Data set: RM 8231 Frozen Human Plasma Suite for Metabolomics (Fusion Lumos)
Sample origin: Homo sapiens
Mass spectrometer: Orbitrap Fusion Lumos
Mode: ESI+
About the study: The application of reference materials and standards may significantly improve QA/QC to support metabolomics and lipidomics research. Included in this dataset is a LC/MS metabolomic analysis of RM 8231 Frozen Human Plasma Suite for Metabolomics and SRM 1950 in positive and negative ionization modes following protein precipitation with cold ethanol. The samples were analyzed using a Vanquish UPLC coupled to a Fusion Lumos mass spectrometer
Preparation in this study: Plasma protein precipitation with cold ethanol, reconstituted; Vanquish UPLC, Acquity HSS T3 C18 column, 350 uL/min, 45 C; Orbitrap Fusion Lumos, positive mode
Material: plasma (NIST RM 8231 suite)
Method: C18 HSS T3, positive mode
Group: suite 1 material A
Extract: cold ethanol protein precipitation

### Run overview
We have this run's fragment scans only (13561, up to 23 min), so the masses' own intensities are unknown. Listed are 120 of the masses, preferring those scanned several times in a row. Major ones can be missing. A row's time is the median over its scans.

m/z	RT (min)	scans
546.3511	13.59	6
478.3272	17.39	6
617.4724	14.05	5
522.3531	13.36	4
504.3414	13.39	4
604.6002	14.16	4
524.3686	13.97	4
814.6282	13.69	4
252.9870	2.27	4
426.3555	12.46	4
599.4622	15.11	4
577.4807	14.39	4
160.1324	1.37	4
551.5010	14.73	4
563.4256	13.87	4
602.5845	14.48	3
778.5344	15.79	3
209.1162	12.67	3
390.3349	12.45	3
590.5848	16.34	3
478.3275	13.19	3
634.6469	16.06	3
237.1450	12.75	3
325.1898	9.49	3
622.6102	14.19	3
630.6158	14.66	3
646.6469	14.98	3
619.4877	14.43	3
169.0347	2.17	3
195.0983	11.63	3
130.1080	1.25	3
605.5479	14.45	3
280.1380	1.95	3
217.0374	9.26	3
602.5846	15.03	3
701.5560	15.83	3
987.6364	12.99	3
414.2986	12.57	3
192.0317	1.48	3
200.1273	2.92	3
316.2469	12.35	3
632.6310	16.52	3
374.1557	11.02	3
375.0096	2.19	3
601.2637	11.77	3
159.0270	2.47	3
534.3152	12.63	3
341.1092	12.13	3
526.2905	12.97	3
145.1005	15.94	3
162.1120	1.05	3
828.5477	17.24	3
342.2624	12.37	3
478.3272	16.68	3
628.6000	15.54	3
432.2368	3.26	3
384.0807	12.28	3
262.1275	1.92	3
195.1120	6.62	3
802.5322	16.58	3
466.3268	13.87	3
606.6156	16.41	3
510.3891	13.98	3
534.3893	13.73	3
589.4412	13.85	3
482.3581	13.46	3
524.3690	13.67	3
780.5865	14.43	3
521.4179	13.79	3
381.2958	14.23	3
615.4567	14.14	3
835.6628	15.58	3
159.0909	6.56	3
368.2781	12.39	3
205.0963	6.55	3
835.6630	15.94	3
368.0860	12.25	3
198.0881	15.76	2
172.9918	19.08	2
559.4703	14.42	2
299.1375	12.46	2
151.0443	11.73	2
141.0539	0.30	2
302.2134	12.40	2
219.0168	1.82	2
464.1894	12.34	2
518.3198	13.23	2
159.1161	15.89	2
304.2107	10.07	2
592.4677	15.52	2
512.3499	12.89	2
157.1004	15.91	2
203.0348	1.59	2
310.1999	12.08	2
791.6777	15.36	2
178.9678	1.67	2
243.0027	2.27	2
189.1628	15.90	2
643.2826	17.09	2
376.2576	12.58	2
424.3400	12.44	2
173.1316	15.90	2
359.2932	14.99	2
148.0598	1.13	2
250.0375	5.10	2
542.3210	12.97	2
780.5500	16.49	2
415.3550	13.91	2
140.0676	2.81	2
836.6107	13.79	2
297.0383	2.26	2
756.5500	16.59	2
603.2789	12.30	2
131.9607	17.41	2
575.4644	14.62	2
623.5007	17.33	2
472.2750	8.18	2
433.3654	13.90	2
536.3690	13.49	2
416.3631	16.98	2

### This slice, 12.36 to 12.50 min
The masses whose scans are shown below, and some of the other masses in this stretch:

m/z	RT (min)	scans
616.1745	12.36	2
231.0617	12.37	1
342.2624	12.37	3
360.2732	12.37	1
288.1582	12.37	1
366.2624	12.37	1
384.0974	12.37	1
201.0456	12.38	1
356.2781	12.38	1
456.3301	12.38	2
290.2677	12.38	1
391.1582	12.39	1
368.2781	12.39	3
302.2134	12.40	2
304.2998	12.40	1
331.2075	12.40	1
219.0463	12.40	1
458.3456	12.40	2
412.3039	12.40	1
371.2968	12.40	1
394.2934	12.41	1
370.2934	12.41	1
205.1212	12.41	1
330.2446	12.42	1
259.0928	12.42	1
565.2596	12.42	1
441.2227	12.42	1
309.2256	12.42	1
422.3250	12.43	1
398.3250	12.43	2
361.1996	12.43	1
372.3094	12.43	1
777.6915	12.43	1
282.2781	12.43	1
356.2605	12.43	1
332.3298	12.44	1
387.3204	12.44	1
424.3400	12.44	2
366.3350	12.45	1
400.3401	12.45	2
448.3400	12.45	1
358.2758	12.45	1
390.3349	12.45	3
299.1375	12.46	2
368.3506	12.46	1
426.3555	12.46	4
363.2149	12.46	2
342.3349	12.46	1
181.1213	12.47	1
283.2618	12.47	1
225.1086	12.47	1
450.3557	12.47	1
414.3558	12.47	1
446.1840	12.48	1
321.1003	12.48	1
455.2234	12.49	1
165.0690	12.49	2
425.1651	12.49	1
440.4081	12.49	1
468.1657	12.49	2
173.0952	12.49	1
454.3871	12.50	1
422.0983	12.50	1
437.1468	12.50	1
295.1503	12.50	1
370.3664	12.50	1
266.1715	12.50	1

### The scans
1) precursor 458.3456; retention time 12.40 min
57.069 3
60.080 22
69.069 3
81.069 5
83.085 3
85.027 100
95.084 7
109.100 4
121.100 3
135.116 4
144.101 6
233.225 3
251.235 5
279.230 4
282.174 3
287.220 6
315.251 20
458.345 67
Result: CAR 18:1;O2, C25H47NO6, [M+H]+; acylcarnitine by its class-specific fragments.
Assigned peaks:
m/z 458.345 C25H48NO6+ precursor
m/z 315.251 C18H35O4+
m/z 287.220 C16H31O4+
m/z 251.235 C17H31O+
m/z 144.101 C7H14NO2+
m/z 135.116 C10H15+
m/z 109.100 C8H13+
m/z 95.084 C7H11+
m/z 85.027 C4H5O2+
m/z 81.069 C6H9+
m/z 60.080 C3H10N+

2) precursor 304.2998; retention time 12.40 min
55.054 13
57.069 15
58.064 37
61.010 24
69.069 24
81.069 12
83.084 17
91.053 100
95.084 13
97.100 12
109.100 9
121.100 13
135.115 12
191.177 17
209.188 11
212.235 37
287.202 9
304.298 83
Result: Composition C21H38N+; not identified further. This scan alone may not settle the call. Estimated probability 0.91.
Assigned peaks:
m/z 304.298 C21H38N+ precursor
m/z 212.235 C14H30N+
m/z 191.177 C14H23+
m/z 135.115 C10H15+
m/z 121.100 C9H13+
m/z 109.100 C8H13+
m/z 97.100 C7H13+
m/z 95.084 C7H11+
m/z 91.053 C7H7+
m/z 83.084 C6H11+
m/z 81.069 C6H9+
m/z 69.069 C5H9+
m/z 58.064 C3H8N+
m/z 57.069 C4H9+
m/z 55.054 C4H7+

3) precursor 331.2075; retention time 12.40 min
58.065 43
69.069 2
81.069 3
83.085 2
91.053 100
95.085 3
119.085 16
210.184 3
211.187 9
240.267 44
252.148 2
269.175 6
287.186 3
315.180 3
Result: [M+Na]+ of C15H32O6; best candidate, uncertain: PPG (5), CC(O)COC(C)COC(C)COC(C)COC(C)CO. Another ion of the same compound would help confirm this. Estimated probability 0.69.
Assigned peaks:
m/z 119.085 C9H11+
m/z 91.053 C7H7+

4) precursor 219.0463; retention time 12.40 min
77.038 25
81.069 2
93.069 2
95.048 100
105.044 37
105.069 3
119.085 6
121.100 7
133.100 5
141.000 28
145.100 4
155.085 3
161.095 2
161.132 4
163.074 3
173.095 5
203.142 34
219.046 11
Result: [M+H]+ of C12H10O2S: Diphenylsulfone, O=S(=O)(c1ccccc1)c1ccccc1. Estimated probability 0.93. Likely class: Benzene and substituted derivatives.
Assigned peaks:
m/z 219.046 C12H11O2S+ precursor
m/z 141.000 C6H5O2S+ from *S(=O)(=O)c1ccccc1
m/z 119.085 C9H11+
m/z 95.048 C6H7O+
m/z 77.038 C6H5+ phenyl
Chance of each structure for C12H10O2S [M+H]+:
Diphenylsulfone, O=S(=O)(c1ccccc1)c1ccccc1: 93%
not listed: 7%

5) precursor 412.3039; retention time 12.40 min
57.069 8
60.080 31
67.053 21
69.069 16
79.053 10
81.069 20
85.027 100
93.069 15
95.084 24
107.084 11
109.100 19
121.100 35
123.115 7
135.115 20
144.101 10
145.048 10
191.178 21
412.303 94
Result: Fragments are those of a acylcarnitine. Mass fits CAR 16:2;O, C23H41NO5, as [M+H]+.
Assigned peaks:
m/z 412.303 C23H42NO5+ precursor
m/z 191.178 C14H23+
m/z 145.048 C6H9O4+
m/z 144.101 C7H14NO2+
m/z 135.115 C10H15+
m/z 123.115 C9H15+
m/z 121.100 C9H13+
m/z 109.100 C8H13+
m/z 107.084 C8H11+
m/z 95.084 C7H11+
m/z 93.069 C7H9+
m/z 85.027 C4H5O2+
m/z 81.069 C6H9+
m/z 79.053 C6H7+
m/z 69.069 C5H9+
m/z 67.053 C5H7+
m/z 60.080 C3H10N+
m/z 57.069 C4H9+

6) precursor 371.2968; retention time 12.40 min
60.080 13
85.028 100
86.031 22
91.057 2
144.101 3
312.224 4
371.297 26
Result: Likely the lipid CAR 14:1 (C21H40NO4, [M]+). The selected precursor is its M+1 isotope peak. Estimated probability 0.81.

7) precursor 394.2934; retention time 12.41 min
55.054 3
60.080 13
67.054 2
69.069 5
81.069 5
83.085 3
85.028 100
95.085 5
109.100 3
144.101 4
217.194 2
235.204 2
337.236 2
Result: Composition C23H40NO4+; not identified further. Estimated probability 1.00. Likely class: Fatty Acyls.
Assigned peaks:
m/z 95.085 C7H11+
m/z 85.028 C4H5O2+
m/z 81.069 C6H9+
m/z 69.069 C5H9+
m/z 60.080 C3H10N+

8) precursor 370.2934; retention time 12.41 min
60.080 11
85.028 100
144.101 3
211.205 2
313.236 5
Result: Composition C21H40NO4+; not identified further. Estimated probability 1.00. Likely class: Fatty Acyls.
Assigned peaks:
m/z 313.236 C18H33O4+
m/z 85.028 C4H5O2+
m/z 60.080 C3H10N+

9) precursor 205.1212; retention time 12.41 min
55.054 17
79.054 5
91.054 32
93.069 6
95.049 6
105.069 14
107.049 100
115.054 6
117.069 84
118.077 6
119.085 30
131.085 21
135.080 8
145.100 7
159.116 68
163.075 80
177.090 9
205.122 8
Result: Composition C13H17O2+; not identified further. Estimated probability 1.00. Likely class: Phenylpropanoic acids. May be an in-source fragment.
Assigned peaks:
m/z 205.122 C13H17O2+ precursor
m/z 177.090 C11H13O2+
m/z 163.075 C10H11O2+
m/z 159.116 C12H15+
m/z 145.100 C11H13+
m/z 135.080 C9H11O+
m/z 131.085 C10H11+
m/z 119.085 C9H11+
m/z 117.069 C9H9+
m/z 115.054 C9H7+
m/z 107.049 C7H7O+
m/z 105.069 C8H9+
m/z 95.049 C6H7O+
m/z 93.069 C7H9+
m/z 91.054 C7H7+
m/z 79.054 C6H7+
m/z 55.054 C4H7+

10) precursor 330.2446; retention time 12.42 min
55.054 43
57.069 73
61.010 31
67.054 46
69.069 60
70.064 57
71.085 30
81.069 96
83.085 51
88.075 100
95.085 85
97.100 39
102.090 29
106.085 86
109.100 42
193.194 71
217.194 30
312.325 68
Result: Ion C18H36NO2S+; neutral C18H35NO2S, RDBE 2; structure open.
Assigned peaks:
m/z 217.194 C16H25+
m/z 193.194 C14H25+
m/z 109.100 C8H13+
m/z 106.085 C4H12NO2+
m/z 102.090 C5H12NO+
m/z 97.100 C7H13+
m/z 95.085 C7H11+
m/z 88.075 C4H10NO+
m/z 83.085 C6H11+
m/z 81.069 C6H9+
m/z 71.085 C5H11+
m/z 70.064 C4H8N+
m/z 69.069 C5H9+
m/z 67.054 C5H7+
m/z 61.010 C2H5S+
m/z 57.069 C4H9+
m/z 55.054 C4H7+

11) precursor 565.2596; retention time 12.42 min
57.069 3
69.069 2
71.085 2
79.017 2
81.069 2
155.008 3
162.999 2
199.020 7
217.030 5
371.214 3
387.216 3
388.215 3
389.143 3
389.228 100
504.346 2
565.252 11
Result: Ion C27H42NaO11+, likely [M+Na]+ of C27H42O11; structure open. Estimated probability 0.96. Likely class: Steroids and steroid derivatives.
Assigned peaks:
m/z 565.252 C27H42NaO11+ precursor
m/z 389.228 C21H34NaO5+
m/z 217.030 C6H10NaO7+
m/z 199.020 C6H8NaO6+
Chance of each structure for C27H42O11 [M+Na]+:
Cortolone-3-glucuronide, CC12CC(OC3OC(C(=O)O)C(O)C(O)C3O)CCC1CCC1C2C(=O)CC2(C)C1CCC2(O)C(O)CO: 45%
CC12CCC(O)CC1CCC1C2C(O)CC2(C)C1CCC2(O)C(=O)COC1OC(C(=O)O)C(O)C(O)C1O: 15%
CC12CCC(OC3OC(C(=O)O)C(O)C(O)C3O)CC1CCC1C2C(O)CC2(C)C1CCC2(O)C(=O)CO: 12%
CC(=O)C1CCC2C3CCC4CC(O)(OC5OC(C(=O)O)C(O)C(O)C5O)C(O)(O)CC4(C)C3CCC12C: 3%
not listed: 25%

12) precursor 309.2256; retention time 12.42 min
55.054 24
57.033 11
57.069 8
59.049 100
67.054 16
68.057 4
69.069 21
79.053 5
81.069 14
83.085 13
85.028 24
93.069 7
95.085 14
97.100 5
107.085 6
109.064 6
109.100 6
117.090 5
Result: Elutes with scan 3, and together they fit one molecule, C15H32O6, as [M+Na]+ there and [M+H]+ here. That would make the ion C15H33O6+.
Assigned peaks:
m/z 117.090 C6H13O2+
m/z 109.100 C8H13+
m/z 109.064 C7H9O+
m/z 107.085 C8H11+
m/z 97.100 C7H13+
m/z 95.085 C7H11+
m/z 93.069 C7H9+
m/z 85.028 C4H5O2+
m/z 83.085 C6H11+
m/z 81.069 C6H9+
m/z 79.053 C6H7+
m/z 69.069 C5H9+
m/z 67.054 C5H7+
m/z 59.049 C3H7O+
m/z 57.069 C4H9+
m/z 57.033 C3H5O+
m/z 55.054 C4H7+
Chance of each structure for C15H32O6 [M+H]+:
PPG (5), CC(O)COC(C)COC(C)COC(C)COC(C)CO: 16%
not listed: 84%

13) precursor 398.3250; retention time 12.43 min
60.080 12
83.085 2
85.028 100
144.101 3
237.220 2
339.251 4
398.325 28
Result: Level 3: CAR 16:1 | C23H43NO4 | [M+H]+.
Assigned peaks:
m/z 398.325 C23H44NO4+ precursor
m/z 339.251 C20H35O4+
m/z 85.028 C4H5O2+
m/z 60.080 C3H10N+

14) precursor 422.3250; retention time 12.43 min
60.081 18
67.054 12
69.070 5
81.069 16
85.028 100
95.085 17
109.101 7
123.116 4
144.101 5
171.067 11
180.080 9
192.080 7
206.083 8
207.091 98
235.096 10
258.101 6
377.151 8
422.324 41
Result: Comes out with scan 1, and the two masses fit one molecule, C25H47NO6, as [M+H]+ there and [M+H-2H2O]+ here. Without that clue: CAR 18:3, C25H43NO4, [M+H]+; acylcarnitine by its class-specific fragments. Double-bond position and branching are not determined.
Assigned peaks:
m/z 422.324 C25H44NO4+ precursor
m/z 180.080 C13H10N+
m/z 171.067 C11H9NO+•
m/z 144.101 C7H14NO2+
m/z 109.101 C8H13+
m/z 95.085 C7H11+
m/z 85.028 C4H5O2+
m/z 81.069 C6H9+
m/z 69.070 C5H9+
m/z 67.054 C5H7+
m/z 60.081 C3H10N+

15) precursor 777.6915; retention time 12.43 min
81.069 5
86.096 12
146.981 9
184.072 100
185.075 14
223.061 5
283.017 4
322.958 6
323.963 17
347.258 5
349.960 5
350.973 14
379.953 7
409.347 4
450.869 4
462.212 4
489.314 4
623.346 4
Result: By mass alone: 86.096 C5H12N+, 81.069 C6H9+.

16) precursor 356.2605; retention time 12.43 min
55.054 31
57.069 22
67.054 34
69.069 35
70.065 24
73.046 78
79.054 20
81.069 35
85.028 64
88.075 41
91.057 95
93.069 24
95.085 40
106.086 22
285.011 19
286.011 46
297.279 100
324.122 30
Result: By mass alone: 106.086 C4H12NO2+, 95.085 C7H11+, 93.069 C7H9+, 88.075 C4H10NO+, 85.028 C4H5O2+, 81.069 C6H9+, 79.054 C6H7+, 70.065 C4H8N+, 69.069 C5H9+, 67.054 C5H7+, 57.069 C4H9+, 55.054 C4H7+. Often a marker: 70.065 (proline immonium); isomers are possible.

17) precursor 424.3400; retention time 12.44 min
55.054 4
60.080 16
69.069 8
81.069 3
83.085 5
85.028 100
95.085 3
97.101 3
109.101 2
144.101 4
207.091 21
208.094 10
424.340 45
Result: Composition C25H46NO4+; not identified further. Estimated probability 0.99. Likely class: Fatty Acyls.
Assigned peaks:
m/z 424.340 C25H46NO4+ precursor
m/z 144.101 C7H14NO2+
m/z 85.028 C4H5O2+
m/z 83.085 C6H11+
m/z 69.069 C5H9+
m/z 60.080 C3H10N+
m/z 55.054 C4H7+

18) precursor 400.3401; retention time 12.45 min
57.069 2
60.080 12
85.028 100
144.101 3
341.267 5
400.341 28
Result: Composition C23H46NO4+; not identified further. Estimated probability 1.00. Likely class: Fatty Acyls.
Assigned peaks:
m/z 400.341 C23H46NO4+ precursor
m/z 341.267 C20H37O4+
m/z 85.028 C4H5O2+
m/z 60.080 C3H10N+

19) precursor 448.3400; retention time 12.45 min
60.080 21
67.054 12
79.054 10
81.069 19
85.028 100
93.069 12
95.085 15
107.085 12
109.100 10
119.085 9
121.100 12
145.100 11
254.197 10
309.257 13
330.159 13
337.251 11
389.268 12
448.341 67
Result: acylcarnitine; CAR 20:4; C27H45NO4; [M+H]+.
Assigned peaks:
m/z 448.341 C27H46NO4+ precursor
m/z 337.251 C24H33O+
m/z 145.100 C11H13+
m/z 121.100 C9H13+
m/z 119.085 C9H11+
m/z 109.100 C8H13+
m/z 107.085 C8H11+
m/z 95.085 C7H11+
m/z 93.069 C7H9+
m/z 85.028 C4H5O2+
m/z 81.069 C6H9+
m/z 79.054 C6H7+
m/z 67.054 C5H7+
m/z 60.080 C3H10N+

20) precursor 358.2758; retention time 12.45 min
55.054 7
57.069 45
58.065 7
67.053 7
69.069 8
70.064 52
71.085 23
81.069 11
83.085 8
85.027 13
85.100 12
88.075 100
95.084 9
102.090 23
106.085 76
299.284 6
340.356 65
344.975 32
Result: By mass alone: 106.085 C4H12NO2+, 102.090 C5H12NO+, 95.084 C7H11+, 88.075 C4H10NO+, 85.100 C6H13+, 85.027 C4H5O2+, 83.085 C6H11+, 81.069 C6H9+, 71.085 C5H11+, 70.064 C4H8N+, 69.069 C5H9+, 67.053 C5H7+, 58.065 C3H8N+, 57.069 C4H9+, 55.054 C4H7+. Often a marker: 70.064 (proline immonium); isomers are possible.

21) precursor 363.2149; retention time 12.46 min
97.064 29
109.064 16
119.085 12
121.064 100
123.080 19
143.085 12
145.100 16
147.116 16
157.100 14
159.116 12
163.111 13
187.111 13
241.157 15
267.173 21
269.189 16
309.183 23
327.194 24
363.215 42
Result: Hydrocortisone, C21H30O5, [M+H]+, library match (level 2). SMILES CC12CCC(=O)C=C1CCC1C2C(O)CC2(C)C1CCC2(O)C(=O)CO. Compound class: Steroids and steroid derivatives.
Assigned peaks:
m/z 363.215 C21H31O5+ precursor
m/z 327.194 C21H27O3+
m/z 309.183 C21H25O2+
m/z 269.189 C19H25O+
m/z 267.173 C19H23O+
m/z 241.157 C17H21O+
m/z 187.111 C13H15O+
m/z 163.111 C11H15O+
m/z 159.116 C12H15+
m/z 157.100 C12H13+
m/z 147.116 C11H15+
m/z 145.100 C11H13+
m/z 143.085 C11H11+
m/z 123.080 C8H11O+
m/z 121.064 C8H9O+
m/z 119.085 C9H11+
m/z 109.064 C7H9O+
m/z 97.064 C6H9O+

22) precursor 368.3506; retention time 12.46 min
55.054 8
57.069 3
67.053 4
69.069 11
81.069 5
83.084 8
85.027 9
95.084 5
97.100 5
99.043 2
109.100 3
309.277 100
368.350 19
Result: Composition C23H46NO2+; not identified further. Estimated probability 1.00. Likely class: Organonitrogen compounds.
Assigned peaks:
m/z 368.350 C23H46NO2+ precursor
m/z 309.277 C20H37O2+
m/z 97.100 C7H13+
m/z 95.084 C7H11+
m/z 85.027 C4H5O2+
m/z 83.084 C6H11+
m/z 81.069 C6H9+
m/z 69.069 C5H9+
m/z 55.054 C4H7+

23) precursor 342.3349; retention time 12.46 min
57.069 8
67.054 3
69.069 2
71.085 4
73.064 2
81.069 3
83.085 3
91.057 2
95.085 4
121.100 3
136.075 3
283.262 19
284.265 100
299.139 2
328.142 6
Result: Composition C21H44NO2+; not identified further. Some main peaks are unassigned, so the spectrum may be mixed.

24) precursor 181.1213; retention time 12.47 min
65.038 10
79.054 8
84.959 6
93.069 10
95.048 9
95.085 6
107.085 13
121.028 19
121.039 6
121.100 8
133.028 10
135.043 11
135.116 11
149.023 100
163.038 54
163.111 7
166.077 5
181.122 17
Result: Composition C11H17O2+; not identified further. This scan alone may not settle the call. Some main peaks are unassigned, so the spectrum may be mixed.

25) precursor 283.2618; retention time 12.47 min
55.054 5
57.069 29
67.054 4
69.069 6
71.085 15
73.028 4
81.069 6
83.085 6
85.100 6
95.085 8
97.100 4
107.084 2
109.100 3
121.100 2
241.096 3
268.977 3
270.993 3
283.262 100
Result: Composition C18H35O2+; not identified further. Estimated probability 1.00.
Assigned peaks:
m/z 283.262 C18H35O2+ precursor
m/z 121.100 C9H13+
m/z 109.100 C8H13+
m/z 107.084 C8H11+
m/z 97.100 C7H13+
m/z 95.085 C7H11+
m/z 85.100 C6H13+
m/z 83.085 C6H11+
m/z 81.069 C6H9+
m/z 73.028 C3H5O2+
m/z 71.085 C5H11+
m/z 69.069 C5H9+
m/z 67.054 C5H7+
m/z 57.069 C4H9+
m/z 55.054 C4H7+
Chance of each structure for C18H36O3 [M+H-H2O]+:
2-Hydroxyethyl palmitate, CCCCCCCCCCCCCCCC(=O)OCCO: 28%
not listed: 72%

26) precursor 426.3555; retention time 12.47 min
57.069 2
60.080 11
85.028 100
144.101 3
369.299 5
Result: Composition C25H48NO4+; not identified further. Estimated probability 1.00. Likely class: Fatty Acyls.
Assigned peaks:
m/z 369.299 C22H41O4+
m/z 85.028 C4H5O2+
m/z 60.080 C3H10N+

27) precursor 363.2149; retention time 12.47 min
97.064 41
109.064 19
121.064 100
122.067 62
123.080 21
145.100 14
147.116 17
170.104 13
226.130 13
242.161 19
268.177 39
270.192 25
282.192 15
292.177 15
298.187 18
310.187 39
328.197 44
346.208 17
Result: Tentatively Hydrocortisone, CC12CCC(=O)C=C1CCC1C2C(O)CC2(C)C1CCC2(O)C(=O)CO or a related isomer (C21H30O5, [M+H]+). Some main peaks are unassigned, so the spectrum may be mixed.

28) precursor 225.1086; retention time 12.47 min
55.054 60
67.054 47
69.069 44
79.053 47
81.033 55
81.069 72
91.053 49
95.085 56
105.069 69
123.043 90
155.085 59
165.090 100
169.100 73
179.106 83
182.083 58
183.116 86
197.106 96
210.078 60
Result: By mass alone: 95.085 C7H11+, 81.069 C6H9+, 69.069 C5H9+, 67.054 C5H7+, 55.054 C4H7+.

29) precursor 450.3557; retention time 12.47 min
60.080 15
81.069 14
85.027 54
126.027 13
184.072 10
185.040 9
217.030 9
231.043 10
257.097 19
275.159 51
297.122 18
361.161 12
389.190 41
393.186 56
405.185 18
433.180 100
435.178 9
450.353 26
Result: Best ion formula, uncertain: C27H48NO4+. This scan alone may not settle the call. Some main peaks are unassigned, so the spectrum may be mixed.

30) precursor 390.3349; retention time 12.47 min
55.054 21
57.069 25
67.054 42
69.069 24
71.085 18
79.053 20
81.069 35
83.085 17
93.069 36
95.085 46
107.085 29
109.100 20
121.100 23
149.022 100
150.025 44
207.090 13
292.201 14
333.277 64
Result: Best ion formula, uncertain: C25H44NO2+. This scan alone may not settle the call. Estimated probability 0.85.
Assigned peaks:
m/z 333.277 C22H37O2+
m/z 121.100 C9H13+
m/z 109.100 C8H13+
m/z 107.085 C8H11+
m/z 95.085 C7H11+
m/z 93.069 C7H9+
m/z 83.085 C6H11+
m/z 81.069 C6H9+
m/z 79.053 C6H7+
m/z 71.085 C5H11+
m/z 69.069 C5H9+
m/z 67.054 C5H7+
m/z 57.069 C4H9+
m/z 55.054 C4H7+

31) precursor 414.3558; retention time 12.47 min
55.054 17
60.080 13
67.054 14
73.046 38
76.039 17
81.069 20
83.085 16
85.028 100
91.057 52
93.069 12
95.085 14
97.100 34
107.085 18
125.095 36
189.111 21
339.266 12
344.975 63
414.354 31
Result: By mass alone: 125.095 C8H13O+, 107.085 C8H11+, 97.100 C7H13+, 95.085 C7H11+, 93.069 C7H9+, 85.028 C4H5O2+, 83.085 C6H11+, 81.069 C6H9+, 76.039 C2H6NO2+, 67.054 C5H7+, 60.080 C3H10N+, 55.054 C4H7+. Often a marker: 85.028 (the acylcarnitine marker); isomers are possible.

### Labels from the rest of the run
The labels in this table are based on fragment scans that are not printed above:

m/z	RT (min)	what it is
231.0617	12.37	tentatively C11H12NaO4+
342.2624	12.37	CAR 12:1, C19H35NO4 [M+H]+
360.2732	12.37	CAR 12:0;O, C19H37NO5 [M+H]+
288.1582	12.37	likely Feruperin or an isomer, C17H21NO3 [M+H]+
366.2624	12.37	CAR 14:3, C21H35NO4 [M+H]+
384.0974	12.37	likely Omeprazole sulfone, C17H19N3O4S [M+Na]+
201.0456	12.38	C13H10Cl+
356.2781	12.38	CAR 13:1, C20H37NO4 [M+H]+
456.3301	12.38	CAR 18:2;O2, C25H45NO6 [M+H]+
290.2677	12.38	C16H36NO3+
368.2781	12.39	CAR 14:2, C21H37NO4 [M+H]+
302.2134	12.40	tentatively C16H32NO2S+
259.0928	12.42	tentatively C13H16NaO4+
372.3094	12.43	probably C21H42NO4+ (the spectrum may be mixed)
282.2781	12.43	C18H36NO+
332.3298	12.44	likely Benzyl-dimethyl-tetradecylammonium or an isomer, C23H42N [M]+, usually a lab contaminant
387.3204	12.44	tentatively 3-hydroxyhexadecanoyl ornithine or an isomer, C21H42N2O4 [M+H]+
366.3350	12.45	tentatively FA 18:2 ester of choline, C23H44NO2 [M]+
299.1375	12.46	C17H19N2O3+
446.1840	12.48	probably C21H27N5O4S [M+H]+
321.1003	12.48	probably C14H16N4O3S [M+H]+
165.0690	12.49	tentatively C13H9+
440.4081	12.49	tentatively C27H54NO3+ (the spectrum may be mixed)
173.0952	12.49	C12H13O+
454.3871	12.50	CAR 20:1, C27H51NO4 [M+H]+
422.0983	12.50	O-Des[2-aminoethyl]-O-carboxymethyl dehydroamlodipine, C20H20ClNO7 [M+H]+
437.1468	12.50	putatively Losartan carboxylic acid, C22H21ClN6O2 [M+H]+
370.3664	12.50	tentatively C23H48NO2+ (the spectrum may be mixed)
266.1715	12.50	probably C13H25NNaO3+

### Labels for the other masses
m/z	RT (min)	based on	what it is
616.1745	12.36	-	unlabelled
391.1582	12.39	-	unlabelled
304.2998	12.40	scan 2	probably C21H38N+
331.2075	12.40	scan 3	tentatively PPG (5), C15H32O6 [M+Na]+, usually a lab contaminant
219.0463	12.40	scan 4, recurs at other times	Diphenylsulfone, C12H10O2S [M+H]+, usually a lab contaminant (perhaps background, or a peak's tail)
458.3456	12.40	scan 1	CAR 18:1;O2, C25H47NO6 [M+H]+
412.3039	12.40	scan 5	CAR 16:2;O, C23H41NO5 [M+H]+
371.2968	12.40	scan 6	perhaps an isotope peak of C21H40NO4+
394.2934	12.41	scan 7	C23H40NO4+
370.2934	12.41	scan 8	C21H40NO4+
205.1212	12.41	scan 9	C13H17O2+
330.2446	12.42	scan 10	C18H36NO2S+
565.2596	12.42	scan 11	probably C27H42O11 [M+Na]+
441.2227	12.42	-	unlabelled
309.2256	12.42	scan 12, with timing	probably [M+H]+ of the molecule that gives 331.2075 (tentatively PPG (5)), usually a lab contaminant
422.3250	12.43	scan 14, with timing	CAR 18:3, C25H43NO4 [M+H]+, though it may just be [M+H-2H2O]+ of the molecule that gives 458.3456 (CAR 18:1;O2)
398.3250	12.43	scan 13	CAR 16:1, C23H43NO4 [M+H]+
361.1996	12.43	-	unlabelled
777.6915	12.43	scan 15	unlabelled
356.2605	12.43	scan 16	unlabelled
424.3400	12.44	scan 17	C25H46NO4+
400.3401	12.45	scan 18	C23H46NO4+
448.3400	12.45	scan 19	CAR 20:4, C27H45NO4 [M+H]+
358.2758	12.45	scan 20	unlabelled
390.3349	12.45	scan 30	tentatively C25H44NO2+
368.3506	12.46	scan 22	C23H46NO2+
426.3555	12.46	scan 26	C25H48NO4+
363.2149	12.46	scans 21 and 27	putatively Hydrocortisone, C21H30O5 [M+H]+
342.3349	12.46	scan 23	probably C21H44NO2+ (the spectrum may be mixed)
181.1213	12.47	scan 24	probably C11H17O2+ (the spectrum may be mixed)
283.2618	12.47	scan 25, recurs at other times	C18H35O2+ (perhaps background, or a peak's tail)
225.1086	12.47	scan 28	unlabelled
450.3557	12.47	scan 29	tentatively C27H48NO4+ (the spectrum may be mixed)
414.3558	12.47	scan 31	unlabelled
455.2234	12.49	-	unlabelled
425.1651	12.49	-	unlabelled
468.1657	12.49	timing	probably [M+Na]+ of the molecule that gives 446.1840 (C21H27N5O4S)
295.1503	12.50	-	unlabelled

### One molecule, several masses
- At 12.40 min, 2 masses probably come from one molecule, tentatively PPG (5) (C15H32O6), usually a lab contaminant: 331.2075 [M+Na]+ and 309.2256 [M+H]+.
- At 12.48 min, 2 masses probably come from one molecule, C21H27N5O4S: 446.1840 [M+H]+ and 468.1657 [M+Na]+.